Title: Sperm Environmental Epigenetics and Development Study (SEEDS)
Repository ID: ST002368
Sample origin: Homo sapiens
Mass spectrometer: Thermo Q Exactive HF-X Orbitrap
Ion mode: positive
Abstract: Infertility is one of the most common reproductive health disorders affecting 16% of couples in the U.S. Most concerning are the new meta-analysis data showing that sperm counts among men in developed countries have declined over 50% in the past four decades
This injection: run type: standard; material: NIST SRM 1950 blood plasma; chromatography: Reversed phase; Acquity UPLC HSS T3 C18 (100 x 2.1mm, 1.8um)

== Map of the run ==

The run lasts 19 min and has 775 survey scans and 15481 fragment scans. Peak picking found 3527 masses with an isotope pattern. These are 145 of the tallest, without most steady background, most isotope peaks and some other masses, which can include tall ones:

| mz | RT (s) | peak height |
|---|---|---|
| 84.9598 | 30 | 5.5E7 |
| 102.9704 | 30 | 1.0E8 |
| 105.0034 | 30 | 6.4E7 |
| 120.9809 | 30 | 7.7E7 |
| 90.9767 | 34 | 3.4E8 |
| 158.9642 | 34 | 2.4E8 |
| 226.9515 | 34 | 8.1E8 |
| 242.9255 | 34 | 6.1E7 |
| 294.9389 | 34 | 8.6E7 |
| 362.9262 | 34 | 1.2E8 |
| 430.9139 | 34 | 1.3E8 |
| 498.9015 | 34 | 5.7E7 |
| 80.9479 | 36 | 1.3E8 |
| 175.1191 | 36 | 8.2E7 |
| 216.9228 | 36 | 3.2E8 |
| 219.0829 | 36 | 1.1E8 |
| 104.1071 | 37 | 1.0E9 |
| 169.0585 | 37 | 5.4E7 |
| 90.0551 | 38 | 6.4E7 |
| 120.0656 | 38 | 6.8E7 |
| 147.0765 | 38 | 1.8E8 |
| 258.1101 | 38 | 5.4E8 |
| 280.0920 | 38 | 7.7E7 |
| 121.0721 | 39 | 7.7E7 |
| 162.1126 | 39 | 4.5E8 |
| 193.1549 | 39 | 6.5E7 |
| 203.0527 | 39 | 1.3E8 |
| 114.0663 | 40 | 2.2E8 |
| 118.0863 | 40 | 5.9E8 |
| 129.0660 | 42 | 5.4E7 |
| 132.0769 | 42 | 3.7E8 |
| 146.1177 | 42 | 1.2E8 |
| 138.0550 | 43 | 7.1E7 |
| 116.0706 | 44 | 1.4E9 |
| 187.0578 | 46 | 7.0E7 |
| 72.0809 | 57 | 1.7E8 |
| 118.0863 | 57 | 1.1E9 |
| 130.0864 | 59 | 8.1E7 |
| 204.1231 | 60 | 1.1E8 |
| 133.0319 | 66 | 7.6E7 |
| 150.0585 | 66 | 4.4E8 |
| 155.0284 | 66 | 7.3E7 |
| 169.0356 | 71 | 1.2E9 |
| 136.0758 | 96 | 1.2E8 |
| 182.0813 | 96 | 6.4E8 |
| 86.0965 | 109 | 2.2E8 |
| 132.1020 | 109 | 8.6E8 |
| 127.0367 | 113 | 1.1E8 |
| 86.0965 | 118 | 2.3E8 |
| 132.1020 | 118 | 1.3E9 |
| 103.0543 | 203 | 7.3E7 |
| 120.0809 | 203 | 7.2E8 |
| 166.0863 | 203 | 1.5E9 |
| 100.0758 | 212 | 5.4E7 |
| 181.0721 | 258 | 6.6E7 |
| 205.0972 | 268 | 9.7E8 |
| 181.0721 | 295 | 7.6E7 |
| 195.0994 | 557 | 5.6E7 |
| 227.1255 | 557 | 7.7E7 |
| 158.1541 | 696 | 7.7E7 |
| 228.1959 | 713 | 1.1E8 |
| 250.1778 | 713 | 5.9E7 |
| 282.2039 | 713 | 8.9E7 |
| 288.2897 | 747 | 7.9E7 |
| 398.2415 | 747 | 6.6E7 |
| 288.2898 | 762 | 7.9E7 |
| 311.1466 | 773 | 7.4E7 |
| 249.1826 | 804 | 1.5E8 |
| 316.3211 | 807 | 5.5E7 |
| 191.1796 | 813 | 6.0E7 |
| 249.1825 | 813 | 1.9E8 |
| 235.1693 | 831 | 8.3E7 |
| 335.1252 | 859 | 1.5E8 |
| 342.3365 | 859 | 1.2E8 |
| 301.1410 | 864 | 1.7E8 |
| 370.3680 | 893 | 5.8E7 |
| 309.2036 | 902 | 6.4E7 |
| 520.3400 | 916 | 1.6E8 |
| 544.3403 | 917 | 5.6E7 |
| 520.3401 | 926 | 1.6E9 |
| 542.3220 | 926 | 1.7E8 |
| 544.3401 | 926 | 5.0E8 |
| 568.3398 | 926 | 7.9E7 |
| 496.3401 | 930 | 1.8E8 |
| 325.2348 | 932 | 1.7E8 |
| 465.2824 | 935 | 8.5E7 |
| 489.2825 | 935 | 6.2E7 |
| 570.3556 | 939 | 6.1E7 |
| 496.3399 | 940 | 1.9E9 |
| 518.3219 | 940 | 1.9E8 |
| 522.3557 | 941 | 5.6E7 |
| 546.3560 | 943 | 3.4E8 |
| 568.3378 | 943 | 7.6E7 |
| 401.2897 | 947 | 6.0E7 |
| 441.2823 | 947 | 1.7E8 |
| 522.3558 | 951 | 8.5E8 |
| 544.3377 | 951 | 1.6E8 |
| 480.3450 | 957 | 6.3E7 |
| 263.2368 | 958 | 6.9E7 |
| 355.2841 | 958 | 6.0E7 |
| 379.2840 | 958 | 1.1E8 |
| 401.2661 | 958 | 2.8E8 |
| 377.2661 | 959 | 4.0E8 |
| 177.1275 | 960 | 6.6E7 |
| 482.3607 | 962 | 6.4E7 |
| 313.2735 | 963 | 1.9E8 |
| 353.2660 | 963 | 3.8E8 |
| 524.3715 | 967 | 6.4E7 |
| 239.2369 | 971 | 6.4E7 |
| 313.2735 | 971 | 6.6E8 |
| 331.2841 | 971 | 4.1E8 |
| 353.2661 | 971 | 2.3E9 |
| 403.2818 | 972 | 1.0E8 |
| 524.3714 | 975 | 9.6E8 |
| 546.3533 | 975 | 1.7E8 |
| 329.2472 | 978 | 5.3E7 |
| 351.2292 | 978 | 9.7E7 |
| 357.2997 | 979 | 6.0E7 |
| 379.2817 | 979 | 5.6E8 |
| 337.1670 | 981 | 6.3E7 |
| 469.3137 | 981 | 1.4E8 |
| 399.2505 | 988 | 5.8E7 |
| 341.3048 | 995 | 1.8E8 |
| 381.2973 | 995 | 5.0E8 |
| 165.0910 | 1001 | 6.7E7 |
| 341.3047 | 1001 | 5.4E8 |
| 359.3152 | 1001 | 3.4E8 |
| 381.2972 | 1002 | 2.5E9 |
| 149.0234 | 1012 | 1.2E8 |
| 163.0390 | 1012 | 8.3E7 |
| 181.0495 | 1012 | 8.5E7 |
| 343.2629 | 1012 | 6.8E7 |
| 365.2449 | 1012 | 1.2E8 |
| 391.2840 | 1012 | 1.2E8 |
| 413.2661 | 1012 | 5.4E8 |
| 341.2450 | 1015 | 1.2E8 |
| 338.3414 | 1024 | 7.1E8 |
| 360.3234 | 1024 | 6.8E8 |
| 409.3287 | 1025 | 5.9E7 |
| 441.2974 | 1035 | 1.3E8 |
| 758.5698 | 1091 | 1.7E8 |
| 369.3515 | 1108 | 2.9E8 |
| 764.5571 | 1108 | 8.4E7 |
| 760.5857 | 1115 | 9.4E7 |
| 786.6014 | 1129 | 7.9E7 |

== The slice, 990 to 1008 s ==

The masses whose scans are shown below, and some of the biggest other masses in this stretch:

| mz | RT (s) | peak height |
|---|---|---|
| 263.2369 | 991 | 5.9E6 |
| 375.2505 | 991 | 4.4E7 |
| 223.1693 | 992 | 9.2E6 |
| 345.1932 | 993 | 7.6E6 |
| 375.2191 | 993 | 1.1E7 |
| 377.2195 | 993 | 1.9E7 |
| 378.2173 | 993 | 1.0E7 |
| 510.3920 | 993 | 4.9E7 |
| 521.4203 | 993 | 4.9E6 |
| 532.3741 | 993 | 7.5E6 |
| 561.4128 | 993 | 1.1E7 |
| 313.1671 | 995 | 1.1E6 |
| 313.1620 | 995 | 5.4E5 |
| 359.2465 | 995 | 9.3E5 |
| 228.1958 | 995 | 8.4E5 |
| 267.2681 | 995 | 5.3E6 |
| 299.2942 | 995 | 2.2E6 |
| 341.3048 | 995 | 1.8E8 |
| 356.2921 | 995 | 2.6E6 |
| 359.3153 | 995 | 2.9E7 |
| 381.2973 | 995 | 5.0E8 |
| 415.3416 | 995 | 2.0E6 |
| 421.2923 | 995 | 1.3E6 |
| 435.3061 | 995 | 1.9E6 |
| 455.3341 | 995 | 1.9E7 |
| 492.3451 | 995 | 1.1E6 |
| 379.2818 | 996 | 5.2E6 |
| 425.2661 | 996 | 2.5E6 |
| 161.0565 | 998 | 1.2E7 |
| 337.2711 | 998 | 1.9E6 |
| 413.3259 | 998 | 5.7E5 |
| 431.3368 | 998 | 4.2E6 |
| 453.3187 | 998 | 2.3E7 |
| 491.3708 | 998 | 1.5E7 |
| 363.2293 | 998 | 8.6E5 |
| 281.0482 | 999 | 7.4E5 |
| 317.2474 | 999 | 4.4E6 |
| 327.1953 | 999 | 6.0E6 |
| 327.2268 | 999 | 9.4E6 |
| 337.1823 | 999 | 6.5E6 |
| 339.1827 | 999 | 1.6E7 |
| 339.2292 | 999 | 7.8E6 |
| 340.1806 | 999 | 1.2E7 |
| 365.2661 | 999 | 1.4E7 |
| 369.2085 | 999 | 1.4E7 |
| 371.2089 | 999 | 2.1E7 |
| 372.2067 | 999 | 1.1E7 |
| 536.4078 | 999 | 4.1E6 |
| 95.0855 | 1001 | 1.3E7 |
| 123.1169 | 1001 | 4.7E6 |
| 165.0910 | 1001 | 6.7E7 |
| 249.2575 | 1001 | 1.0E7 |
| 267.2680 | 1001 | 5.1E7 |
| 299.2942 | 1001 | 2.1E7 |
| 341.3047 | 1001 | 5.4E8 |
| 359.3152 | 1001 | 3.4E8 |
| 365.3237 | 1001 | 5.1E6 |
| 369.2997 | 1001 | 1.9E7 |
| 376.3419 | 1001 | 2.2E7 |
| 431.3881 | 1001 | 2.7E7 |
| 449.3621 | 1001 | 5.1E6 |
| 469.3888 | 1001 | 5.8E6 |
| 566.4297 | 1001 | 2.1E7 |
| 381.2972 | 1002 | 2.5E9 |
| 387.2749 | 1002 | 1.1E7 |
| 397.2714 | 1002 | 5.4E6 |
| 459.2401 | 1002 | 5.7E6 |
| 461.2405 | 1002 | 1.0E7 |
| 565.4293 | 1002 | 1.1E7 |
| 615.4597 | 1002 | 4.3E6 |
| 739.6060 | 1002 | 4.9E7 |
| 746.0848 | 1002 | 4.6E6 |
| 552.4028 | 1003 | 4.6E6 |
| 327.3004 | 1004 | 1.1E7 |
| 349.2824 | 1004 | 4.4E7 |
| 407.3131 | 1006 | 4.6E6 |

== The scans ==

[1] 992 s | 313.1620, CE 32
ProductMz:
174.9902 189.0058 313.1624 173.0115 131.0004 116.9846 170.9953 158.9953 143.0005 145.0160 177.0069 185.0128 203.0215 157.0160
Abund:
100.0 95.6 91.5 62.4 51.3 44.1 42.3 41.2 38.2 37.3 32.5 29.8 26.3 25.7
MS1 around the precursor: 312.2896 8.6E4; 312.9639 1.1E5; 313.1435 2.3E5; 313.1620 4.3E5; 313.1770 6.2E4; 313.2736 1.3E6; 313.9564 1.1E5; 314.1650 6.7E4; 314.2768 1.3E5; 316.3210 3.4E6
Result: Tentative composition C14H26NaO6+. The call may need more than this one scan. Much of the strong signal is not assigned to this ion. The spectrum may be mixed.

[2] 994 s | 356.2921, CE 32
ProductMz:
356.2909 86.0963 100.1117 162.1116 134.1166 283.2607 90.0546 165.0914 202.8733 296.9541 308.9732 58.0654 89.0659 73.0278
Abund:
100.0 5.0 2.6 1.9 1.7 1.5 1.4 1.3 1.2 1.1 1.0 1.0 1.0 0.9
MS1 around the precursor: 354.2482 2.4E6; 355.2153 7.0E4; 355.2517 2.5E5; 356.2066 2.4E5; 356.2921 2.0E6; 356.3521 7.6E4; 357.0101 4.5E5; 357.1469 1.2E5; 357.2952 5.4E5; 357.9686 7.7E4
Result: Ion formula C22H39NNaO+; adduct and structure open. Another ion of the same compound would help confirm this.

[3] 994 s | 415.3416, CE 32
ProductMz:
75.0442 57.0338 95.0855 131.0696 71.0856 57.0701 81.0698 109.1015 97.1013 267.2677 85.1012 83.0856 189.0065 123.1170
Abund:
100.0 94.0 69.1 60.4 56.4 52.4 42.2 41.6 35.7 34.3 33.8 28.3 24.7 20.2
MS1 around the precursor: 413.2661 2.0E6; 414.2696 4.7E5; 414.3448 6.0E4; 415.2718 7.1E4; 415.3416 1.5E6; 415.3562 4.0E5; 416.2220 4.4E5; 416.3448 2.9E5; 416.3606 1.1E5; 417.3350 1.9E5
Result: Tentative composition C24H47O5+.
Annotated peaks: 57.0338 C3H5O+; 57.0701 C4H9+; 71.0856 C5H11+; 75.0442 C3H7O2+; 81.0698 C6H9+; 83.0856 C6H11+; 85.1012 C6H13+; 95.0855 C7H11+; 97.1013 C7H13+; 109.1015 C8H13+; 123.1170 C9H15+; 131.0696 C6H11O3+; 267.2677 C18H35O+

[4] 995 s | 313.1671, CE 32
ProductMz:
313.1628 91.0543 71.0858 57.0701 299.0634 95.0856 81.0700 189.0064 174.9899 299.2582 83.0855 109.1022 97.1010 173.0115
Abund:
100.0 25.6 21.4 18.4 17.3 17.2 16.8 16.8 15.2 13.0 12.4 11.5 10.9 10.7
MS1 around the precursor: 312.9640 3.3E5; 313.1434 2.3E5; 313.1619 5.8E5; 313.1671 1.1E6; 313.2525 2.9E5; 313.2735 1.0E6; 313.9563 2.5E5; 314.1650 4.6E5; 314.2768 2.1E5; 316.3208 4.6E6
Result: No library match. No formula scored well. Low-mass fragments fit 97.1010 C7H13+, 95.0856 C7H11+, 91.0543 C7H7+, 83.0855 C6H11+, 81.0700 C6H9+, 71.0858 C5H11+, 57.0701 C4H9+. Often a marker: 91.0543 (benzyl or tropylium); isomers are possible. The spectrum may be mixed.

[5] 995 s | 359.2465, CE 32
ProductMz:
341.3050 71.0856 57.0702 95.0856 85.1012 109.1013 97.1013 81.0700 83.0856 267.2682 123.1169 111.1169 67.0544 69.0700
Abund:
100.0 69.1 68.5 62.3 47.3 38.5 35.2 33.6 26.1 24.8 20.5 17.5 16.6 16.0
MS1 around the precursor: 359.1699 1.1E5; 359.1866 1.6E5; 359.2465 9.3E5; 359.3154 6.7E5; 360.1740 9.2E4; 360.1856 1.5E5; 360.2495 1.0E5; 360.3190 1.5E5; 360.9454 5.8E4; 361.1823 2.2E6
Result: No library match. No formula scored well. Low-mass fragments fit 123.1169 C9H15+, 111.1169 C8H15+, 109.1013 C8H13+, 97.1013 C7H13+, 95.0856 C7H11+, 85.1012 C6H13+, 83.0856 C6H11+, 81.0700 C6H9+, 71.0856 C5H11+, 69.0700 C5H9+, 67.0544 C5H7+, 57.0702 C4H9+. The spectrum may be mixed.

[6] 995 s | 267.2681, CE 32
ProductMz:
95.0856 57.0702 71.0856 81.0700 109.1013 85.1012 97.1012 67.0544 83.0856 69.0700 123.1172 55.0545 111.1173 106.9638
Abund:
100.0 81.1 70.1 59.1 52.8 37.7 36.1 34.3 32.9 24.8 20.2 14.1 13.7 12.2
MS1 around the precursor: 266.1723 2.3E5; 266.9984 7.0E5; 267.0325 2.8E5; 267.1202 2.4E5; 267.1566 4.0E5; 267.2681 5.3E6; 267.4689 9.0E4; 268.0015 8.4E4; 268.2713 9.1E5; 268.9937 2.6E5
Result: Ion formula C18H35O+; adduct and structure open. Class: Fatty Acyls.
Annotated peaks: 55.0545 C4H7+; 57.0702 C4H9+; 67.0544 C5H7+; 69.0700 C5H9+; 71.0856 C5H11+; 81.0700 C6H9+; 83.0856 C6H11+; 85.1012 C6H13+; 95.0856 C7H11+; 97.1012 C7H13+; 109.1013 C8H13+; 111.1173 C8H15+; 123.1172 C9H15+

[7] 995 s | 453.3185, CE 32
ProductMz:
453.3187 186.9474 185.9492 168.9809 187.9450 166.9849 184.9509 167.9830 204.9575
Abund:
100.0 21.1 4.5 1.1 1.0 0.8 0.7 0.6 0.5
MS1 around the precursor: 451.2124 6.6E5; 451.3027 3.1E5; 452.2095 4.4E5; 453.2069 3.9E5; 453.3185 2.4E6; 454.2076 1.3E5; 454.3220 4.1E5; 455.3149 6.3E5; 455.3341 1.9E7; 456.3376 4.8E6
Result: Ion formula C24H46NaO6+; adduct and structure open. Another ion of the same compound would help confirm this.

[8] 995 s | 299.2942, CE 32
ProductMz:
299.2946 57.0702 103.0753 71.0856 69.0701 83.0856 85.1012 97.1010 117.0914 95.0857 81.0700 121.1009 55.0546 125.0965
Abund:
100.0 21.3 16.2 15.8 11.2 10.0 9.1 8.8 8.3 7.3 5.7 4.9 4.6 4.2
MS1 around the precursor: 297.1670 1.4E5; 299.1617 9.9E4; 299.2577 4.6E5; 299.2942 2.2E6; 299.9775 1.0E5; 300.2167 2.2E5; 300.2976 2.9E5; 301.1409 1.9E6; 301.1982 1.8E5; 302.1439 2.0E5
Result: Ion C19H39O2+, likely [M+H]+ of C19H38O2; structure open. Class: Fatty Acyls.
Annotated peaks: 55.0546 C4H7+; 57.0702 C4H9+; 69.0701 C5H9+; 71.0856 C5H11+; 81.0700 C6H9+; 83.0856 C6H11+; 85.1012 C6H13+; 95.0857 C7H11+; 97.1010 C7H13+; 103.0753 C5H11O2+; 117.0914 C6H13O2+; 121.1009 C9H13+; 125.0965 C8H13O+; 299.2946 precursor

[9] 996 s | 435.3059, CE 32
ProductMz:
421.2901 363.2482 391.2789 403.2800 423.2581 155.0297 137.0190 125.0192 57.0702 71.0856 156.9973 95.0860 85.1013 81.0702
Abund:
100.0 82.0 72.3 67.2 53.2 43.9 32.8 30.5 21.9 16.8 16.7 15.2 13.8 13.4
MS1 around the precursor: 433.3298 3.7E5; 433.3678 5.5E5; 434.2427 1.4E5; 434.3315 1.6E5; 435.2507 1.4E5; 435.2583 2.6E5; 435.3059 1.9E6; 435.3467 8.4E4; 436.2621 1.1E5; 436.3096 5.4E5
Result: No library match. No formula scored well. Neutral losses: CH4O to 403.2800. Low-mass fragments fit 95.0860 C7H11+, 85.1013 C6H13+, 81.0702 C6H9+, 71.0856 C5H11+, 57.0702 C4H9+.

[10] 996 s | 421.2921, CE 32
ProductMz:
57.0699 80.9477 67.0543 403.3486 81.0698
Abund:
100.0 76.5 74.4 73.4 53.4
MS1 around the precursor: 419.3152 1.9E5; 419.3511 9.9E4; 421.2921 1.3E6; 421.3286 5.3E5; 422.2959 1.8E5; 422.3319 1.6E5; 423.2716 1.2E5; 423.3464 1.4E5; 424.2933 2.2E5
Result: Tentative composition C23H42NaO5+. Another ion of the same compound would help confirm this.
Annotated peaks: 57.0699 C4H9+; 67.0543 C5H7+; 81.0698 C6H9+

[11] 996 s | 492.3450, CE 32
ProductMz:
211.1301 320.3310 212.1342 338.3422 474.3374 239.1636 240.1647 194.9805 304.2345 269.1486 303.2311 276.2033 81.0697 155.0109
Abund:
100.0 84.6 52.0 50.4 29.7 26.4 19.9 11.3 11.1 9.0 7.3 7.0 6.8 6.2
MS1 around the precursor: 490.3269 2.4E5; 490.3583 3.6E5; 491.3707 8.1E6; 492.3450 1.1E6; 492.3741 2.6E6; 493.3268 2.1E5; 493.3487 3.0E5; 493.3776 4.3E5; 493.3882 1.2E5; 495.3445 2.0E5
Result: Tentative composition C25H51NO6P+. The spectrum may be mixed.

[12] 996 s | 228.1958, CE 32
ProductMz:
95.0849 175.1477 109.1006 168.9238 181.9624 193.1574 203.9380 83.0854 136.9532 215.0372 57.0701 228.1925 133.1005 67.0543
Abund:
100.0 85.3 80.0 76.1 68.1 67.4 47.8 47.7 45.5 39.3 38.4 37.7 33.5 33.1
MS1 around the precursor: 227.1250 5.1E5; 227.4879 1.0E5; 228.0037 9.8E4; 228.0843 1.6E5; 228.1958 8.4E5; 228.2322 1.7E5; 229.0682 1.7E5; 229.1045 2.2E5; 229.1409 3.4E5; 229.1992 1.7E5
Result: Ion formula C13H26NO2+; adduct and structure open. The spectrum may be mixed.

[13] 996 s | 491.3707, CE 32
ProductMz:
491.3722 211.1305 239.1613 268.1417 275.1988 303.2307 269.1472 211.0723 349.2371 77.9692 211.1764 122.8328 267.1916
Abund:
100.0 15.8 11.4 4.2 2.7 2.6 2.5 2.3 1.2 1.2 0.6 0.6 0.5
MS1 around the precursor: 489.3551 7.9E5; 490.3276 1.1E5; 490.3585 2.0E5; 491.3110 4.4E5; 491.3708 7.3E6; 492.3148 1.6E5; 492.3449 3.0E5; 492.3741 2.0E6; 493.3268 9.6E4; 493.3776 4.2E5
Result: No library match. No formula scored well.

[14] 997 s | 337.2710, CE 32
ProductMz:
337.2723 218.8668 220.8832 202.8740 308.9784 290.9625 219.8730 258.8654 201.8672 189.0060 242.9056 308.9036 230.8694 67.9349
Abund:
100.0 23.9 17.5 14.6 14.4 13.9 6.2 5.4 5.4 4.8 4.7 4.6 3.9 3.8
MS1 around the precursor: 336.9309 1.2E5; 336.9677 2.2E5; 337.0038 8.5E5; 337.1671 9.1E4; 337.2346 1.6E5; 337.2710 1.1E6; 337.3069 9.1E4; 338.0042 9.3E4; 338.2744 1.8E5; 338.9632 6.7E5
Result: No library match. No formula scored well. The spectrum may be mixed.

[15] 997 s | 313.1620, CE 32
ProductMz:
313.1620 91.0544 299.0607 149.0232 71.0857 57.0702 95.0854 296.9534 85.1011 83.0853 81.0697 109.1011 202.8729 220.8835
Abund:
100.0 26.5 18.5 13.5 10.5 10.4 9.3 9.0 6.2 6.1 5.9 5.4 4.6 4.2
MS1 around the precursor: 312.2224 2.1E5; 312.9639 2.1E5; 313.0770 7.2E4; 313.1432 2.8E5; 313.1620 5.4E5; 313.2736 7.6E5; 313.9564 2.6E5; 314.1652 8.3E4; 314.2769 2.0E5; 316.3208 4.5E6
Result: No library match. No formula scored well. Low-mass fragments fit 109.1011 C8H13+, 95.0854 C7H11+, 91.0544 C7H7+, 85.1011 C6H13+, 83.0853 C6H11+, 81.0697 C6H9+, 71.0857 C5H11+, 57.0702 C4H9+. Often a marker: 91.0544 (benzyl or tropylium); isomers are possible. The spectrum may be mixed.

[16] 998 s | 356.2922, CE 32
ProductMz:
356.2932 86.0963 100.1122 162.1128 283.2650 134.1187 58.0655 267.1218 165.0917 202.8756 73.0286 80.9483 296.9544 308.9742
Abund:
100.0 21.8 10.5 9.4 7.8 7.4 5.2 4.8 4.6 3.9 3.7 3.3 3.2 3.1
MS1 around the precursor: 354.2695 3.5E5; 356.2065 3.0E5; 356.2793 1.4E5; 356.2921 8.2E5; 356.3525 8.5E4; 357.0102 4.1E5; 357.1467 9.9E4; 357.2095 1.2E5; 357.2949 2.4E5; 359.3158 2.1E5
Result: Ion formula C22H39NNaO+; adduct and structure open. Another ion of the same compound would help confirm this. The spectrum may be mixed.

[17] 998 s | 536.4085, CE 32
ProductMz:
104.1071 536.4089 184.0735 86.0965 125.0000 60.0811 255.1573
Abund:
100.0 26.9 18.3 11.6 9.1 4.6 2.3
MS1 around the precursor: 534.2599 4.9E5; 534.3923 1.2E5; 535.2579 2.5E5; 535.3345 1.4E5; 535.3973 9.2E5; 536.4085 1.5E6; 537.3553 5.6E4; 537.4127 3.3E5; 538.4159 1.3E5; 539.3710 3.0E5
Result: Likely the lipid LPC O-20:1 (C28H58NO6P, [M+H]+).
Annotated peaks: 60.0811 C3H10N+; 86.0965 C5H12N+; 104.1071 C5H14NO+; 125.0000 C2H6O4P+; 184.0735 C5H15NO4P+; 536.4089 precursor

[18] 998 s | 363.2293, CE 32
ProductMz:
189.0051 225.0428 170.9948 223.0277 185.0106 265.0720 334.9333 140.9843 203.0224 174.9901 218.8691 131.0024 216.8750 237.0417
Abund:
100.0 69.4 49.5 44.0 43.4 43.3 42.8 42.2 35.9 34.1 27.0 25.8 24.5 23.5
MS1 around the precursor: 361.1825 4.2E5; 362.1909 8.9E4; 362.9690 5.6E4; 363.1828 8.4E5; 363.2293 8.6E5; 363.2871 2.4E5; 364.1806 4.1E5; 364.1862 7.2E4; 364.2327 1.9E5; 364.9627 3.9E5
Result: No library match. No formula scored well. The spectrum may be mixed.

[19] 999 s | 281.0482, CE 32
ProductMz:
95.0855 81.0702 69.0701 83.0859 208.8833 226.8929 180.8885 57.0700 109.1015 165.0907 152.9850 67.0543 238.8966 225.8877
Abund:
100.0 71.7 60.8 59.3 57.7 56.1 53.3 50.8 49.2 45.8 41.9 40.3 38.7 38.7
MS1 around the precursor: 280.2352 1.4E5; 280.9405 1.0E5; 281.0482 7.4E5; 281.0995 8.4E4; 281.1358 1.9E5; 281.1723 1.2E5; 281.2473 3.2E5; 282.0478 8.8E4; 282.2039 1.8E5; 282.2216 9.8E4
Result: Reads as inorganic or metal-containing ion. This scan alone may not settle the call. The spectrum may be mixed.

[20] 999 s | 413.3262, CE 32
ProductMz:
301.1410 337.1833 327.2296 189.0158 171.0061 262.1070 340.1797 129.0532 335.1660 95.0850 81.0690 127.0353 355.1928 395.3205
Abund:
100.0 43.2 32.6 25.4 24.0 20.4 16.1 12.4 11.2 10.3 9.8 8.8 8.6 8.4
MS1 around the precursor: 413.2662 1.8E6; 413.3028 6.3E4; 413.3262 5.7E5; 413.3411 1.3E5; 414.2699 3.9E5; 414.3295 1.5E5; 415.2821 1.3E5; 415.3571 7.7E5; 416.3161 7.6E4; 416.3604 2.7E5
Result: Tentative composition C24H45O5+. The spectrum may be mixed.

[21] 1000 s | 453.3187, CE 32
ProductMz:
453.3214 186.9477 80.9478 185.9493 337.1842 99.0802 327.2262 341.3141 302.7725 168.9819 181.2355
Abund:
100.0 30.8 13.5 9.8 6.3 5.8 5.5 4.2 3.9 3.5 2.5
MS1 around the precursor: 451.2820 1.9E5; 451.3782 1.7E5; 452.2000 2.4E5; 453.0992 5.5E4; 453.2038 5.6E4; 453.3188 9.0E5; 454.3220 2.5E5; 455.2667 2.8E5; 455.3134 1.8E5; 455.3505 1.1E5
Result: Ion formula C24H46NaO6+; adduct and structure open. Another ion of the same compound would help confirm this.

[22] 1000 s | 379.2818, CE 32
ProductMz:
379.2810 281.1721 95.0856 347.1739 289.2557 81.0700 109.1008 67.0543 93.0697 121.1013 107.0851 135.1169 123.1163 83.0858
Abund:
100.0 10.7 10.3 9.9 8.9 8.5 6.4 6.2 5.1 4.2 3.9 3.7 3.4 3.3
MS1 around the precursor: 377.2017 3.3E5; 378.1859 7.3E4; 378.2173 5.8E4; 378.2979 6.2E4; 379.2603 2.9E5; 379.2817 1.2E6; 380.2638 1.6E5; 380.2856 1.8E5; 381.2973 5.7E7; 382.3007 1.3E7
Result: A weak lead: MG 18:1, C21H40O4, [M+Na]+. Another ion of the same compound would help confirm this.
Annotated peaks: 67.0543 C5H7+; 81.0700 C6H9+; 83.0858 C6H11+; 93.0697 C7H9+; 95.0856 C7H11+; 107.0851 C8H11+; 109.1008 C8H13+; 121.1013 C9H13+; 123.1163 C9H15+; 135.1169 C10H15+; 281.1721 C14H26NaO4+ (loss of C7H14); 379.2810 precursor

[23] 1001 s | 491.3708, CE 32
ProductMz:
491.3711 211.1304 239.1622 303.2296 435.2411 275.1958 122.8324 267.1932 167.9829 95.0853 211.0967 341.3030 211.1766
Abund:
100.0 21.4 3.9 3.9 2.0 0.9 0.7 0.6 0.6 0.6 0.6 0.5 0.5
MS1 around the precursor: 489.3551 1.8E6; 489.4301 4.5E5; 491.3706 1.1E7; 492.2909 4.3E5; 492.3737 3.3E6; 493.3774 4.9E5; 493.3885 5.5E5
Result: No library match. Tentative formulas, best first: C28H52NaO5+, score 0.29.

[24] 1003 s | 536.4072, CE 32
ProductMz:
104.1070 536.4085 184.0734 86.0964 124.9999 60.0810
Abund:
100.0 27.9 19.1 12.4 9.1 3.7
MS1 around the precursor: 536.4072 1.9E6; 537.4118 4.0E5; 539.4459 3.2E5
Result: Likely the lipid LPC O-20:1 (C28H58NO6P, [M+H]+).
Annotated peaks: 86.0964 C5H12N+; 104.1070 C5H14NO+; 124.9999 C2H6O4P+; 184.0734 C5H15NO4P+; 536.4085 precursor

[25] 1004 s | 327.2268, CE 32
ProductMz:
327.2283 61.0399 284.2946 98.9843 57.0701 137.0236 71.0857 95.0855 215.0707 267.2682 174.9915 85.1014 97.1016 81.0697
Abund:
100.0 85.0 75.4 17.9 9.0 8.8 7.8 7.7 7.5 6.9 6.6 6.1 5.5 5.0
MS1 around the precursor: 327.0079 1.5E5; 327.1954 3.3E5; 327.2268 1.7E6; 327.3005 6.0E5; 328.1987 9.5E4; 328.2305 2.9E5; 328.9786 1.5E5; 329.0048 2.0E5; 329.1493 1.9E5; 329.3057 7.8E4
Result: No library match. No formula scored well. Low-mass fragments fit 97.1016 C7H13+, 95.0855 C7H11+, 85.1014 C6H13+, 81.0697 C6H9+, 71.0857 C5H11+, 57.0701 C4H9+.

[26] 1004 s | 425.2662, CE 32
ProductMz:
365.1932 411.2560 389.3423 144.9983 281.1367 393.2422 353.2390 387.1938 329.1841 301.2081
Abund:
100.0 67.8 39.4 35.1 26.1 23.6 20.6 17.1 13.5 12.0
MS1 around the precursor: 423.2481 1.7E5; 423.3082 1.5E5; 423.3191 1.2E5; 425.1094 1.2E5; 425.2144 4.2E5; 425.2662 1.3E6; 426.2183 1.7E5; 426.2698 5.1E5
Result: Ion formula C25H38NaO4+; adduct and structure open. Another ion of the same compound would help confirm this.

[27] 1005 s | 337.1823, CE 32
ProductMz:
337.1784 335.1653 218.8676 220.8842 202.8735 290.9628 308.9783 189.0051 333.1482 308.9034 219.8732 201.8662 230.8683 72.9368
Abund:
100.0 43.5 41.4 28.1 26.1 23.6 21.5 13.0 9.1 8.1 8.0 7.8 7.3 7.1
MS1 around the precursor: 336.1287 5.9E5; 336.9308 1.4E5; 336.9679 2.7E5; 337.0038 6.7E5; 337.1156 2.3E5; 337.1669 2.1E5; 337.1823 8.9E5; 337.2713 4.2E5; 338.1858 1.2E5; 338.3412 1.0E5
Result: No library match. No formula scored well. The spectrum may be mixed.

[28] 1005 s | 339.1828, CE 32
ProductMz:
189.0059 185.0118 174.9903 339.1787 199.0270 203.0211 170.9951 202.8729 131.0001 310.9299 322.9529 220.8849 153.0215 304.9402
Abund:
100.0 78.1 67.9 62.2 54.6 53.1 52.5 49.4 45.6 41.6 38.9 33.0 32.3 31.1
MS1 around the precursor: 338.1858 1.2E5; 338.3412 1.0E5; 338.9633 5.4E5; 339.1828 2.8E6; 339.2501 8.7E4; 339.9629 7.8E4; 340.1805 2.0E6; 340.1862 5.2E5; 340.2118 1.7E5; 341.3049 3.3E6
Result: Likely nickel adduct ion: NiC18H33O2+.

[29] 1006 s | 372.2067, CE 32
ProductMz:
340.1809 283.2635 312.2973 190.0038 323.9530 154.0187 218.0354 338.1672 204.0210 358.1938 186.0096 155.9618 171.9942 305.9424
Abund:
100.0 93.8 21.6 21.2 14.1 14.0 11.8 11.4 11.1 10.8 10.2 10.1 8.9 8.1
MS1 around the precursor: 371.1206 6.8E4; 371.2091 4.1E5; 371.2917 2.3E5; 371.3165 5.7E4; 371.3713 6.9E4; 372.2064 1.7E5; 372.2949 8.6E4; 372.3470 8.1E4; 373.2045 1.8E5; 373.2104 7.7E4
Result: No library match. No formula scored well. Neutral losses: CH4O to 340.1809.

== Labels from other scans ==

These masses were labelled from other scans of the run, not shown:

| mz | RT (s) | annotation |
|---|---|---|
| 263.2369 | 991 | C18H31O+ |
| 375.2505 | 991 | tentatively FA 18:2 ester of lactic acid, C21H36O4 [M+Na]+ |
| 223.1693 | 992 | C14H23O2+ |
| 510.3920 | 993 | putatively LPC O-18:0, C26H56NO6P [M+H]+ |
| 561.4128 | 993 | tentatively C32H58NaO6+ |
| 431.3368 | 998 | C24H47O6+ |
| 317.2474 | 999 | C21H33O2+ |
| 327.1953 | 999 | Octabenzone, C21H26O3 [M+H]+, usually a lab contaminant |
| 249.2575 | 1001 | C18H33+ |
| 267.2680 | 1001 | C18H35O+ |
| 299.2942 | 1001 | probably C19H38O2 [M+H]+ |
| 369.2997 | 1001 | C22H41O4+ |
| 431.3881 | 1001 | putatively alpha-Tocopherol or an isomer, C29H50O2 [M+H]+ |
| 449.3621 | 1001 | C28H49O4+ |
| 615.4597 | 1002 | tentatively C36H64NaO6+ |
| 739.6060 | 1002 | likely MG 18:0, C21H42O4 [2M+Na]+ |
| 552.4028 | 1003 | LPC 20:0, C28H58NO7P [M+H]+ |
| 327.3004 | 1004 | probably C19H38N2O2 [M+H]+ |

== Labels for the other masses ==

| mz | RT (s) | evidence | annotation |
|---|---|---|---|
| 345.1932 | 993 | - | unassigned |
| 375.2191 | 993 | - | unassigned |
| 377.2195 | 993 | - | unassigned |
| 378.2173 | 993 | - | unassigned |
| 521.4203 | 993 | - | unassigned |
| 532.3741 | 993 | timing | probably [M+Na]+ of the molecule that gives 510.3920 (putatively LPC O-18:0) |
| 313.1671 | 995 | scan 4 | unassigned |
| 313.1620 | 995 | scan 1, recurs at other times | tentatively C14H26NaO6+ (the spectrum may be mixed) (perhaps background, or a peak's tail) |
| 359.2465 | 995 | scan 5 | unassigned |
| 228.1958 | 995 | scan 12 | probably C13H26NO2+ (the spectrum may be mixed) |
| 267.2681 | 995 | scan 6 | C18H35O+ |
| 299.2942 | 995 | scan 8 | probably C19H38O2 [M+H]+ |
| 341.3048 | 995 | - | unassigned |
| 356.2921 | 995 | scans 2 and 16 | probably C22H39NNaO+ |
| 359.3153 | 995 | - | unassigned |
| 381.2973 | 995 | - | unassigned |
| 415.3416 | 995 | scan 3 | tentatively C24H47O5+ |
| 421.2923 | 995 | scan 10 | tentatively C23H42NaO5+ |
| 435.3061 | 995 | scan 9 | unassigned |
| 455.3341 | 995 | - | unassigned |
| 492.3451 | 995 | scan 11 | tentatively C25H51NO6P+ (the spectrum may be mixed) |
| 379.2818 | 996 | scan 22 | tentatively MG 18:1, C21H40O4 [M+Na]+ |
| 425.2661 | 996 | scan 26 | probably C25H38NaO4+ |
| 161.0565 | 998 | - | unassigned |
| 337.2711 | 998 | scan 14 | unassigned |
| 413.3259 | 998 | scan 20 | tentatively C24H45O5+ (the spectrum may be mixed) |
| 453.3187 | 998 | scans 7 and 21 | probably C24H46NaO6+ |
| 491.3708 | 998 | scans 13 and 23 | unassigned |
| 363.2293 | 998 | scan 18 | unassigned |
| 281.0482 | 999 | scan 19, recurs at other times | probably an inorganic or metal-containing ion (perhaps background, or a peak's tail) |
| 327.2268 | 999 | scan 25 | unassigned |
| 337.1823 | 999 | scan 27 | unassigned |
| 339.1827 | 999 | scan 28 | probably a nickel adduct ion |
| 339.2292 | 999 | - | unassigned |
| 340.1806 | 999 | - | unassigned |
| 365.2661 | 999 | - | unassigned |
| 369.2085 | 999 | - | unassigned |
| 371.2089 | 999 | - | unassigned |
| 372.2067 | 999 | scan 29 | unassigned |
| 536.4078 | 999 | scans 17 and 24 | likely LPC O-20:1, C28H58NO6P [M+H]+ |
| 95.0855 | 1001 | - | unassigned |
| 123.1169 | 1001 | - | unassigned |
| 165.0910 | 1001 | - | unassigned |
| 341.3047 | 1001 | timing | probably [M+H-H2O]+ of the molecule that gives 739.6060 (likely MG 18:0) |
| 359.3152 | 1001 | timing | probably [M+H]+ of the molecule that gives 739.6060 (likely MG 18:0) |
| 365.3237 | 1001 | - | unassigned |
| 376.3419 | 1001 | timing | probably [M+NH4]+ of the molecule that gives 739.6060 (likely MG 18:0) |
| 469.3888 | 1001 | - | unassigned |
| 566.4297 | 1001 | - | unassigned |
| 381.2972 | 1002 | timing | probably [M+Na]+ of the molecule that gives 739.6060 (likely MG 18:0) |
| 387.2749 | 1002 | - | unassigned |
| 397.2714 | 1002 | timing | probably [M+K]+ of the molecule that gives 739.6060 (likely MG 18:0) |
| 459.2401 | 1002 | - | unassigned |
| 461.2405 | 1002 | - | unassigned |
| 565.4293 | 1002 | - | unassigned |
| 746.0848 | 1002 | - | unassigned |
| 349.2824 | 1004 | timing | probably [M+Na]+ of the molecule that gives 327.3004 (C19H38N2O2) |
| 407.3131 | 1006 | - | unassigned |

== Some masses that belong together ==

- At 993 s, 2 masses probably come from one molecule, putatively LPC O-18:0 (C26H56NO6P): 510.3920 [M+H]+ and 532.3741 [M+Na]+.
- At 1002 s, 6 masses probably come from one molecule, likely MG 18:0 (C21H42O4): 739.6060 [2M+Na]+, 359.3152 [M+H]+, 381.2972 [M+Na]+, 376.3419 [M+NH4]+, 397.2714 [M+K]+ and 341.3047 [M+H-H2O]+.
- At 1004 s, 2 masses probably come from one molecule, C19H38N2O2: 327.3004 [M+H]+ and 349.2824 [M+Na]+.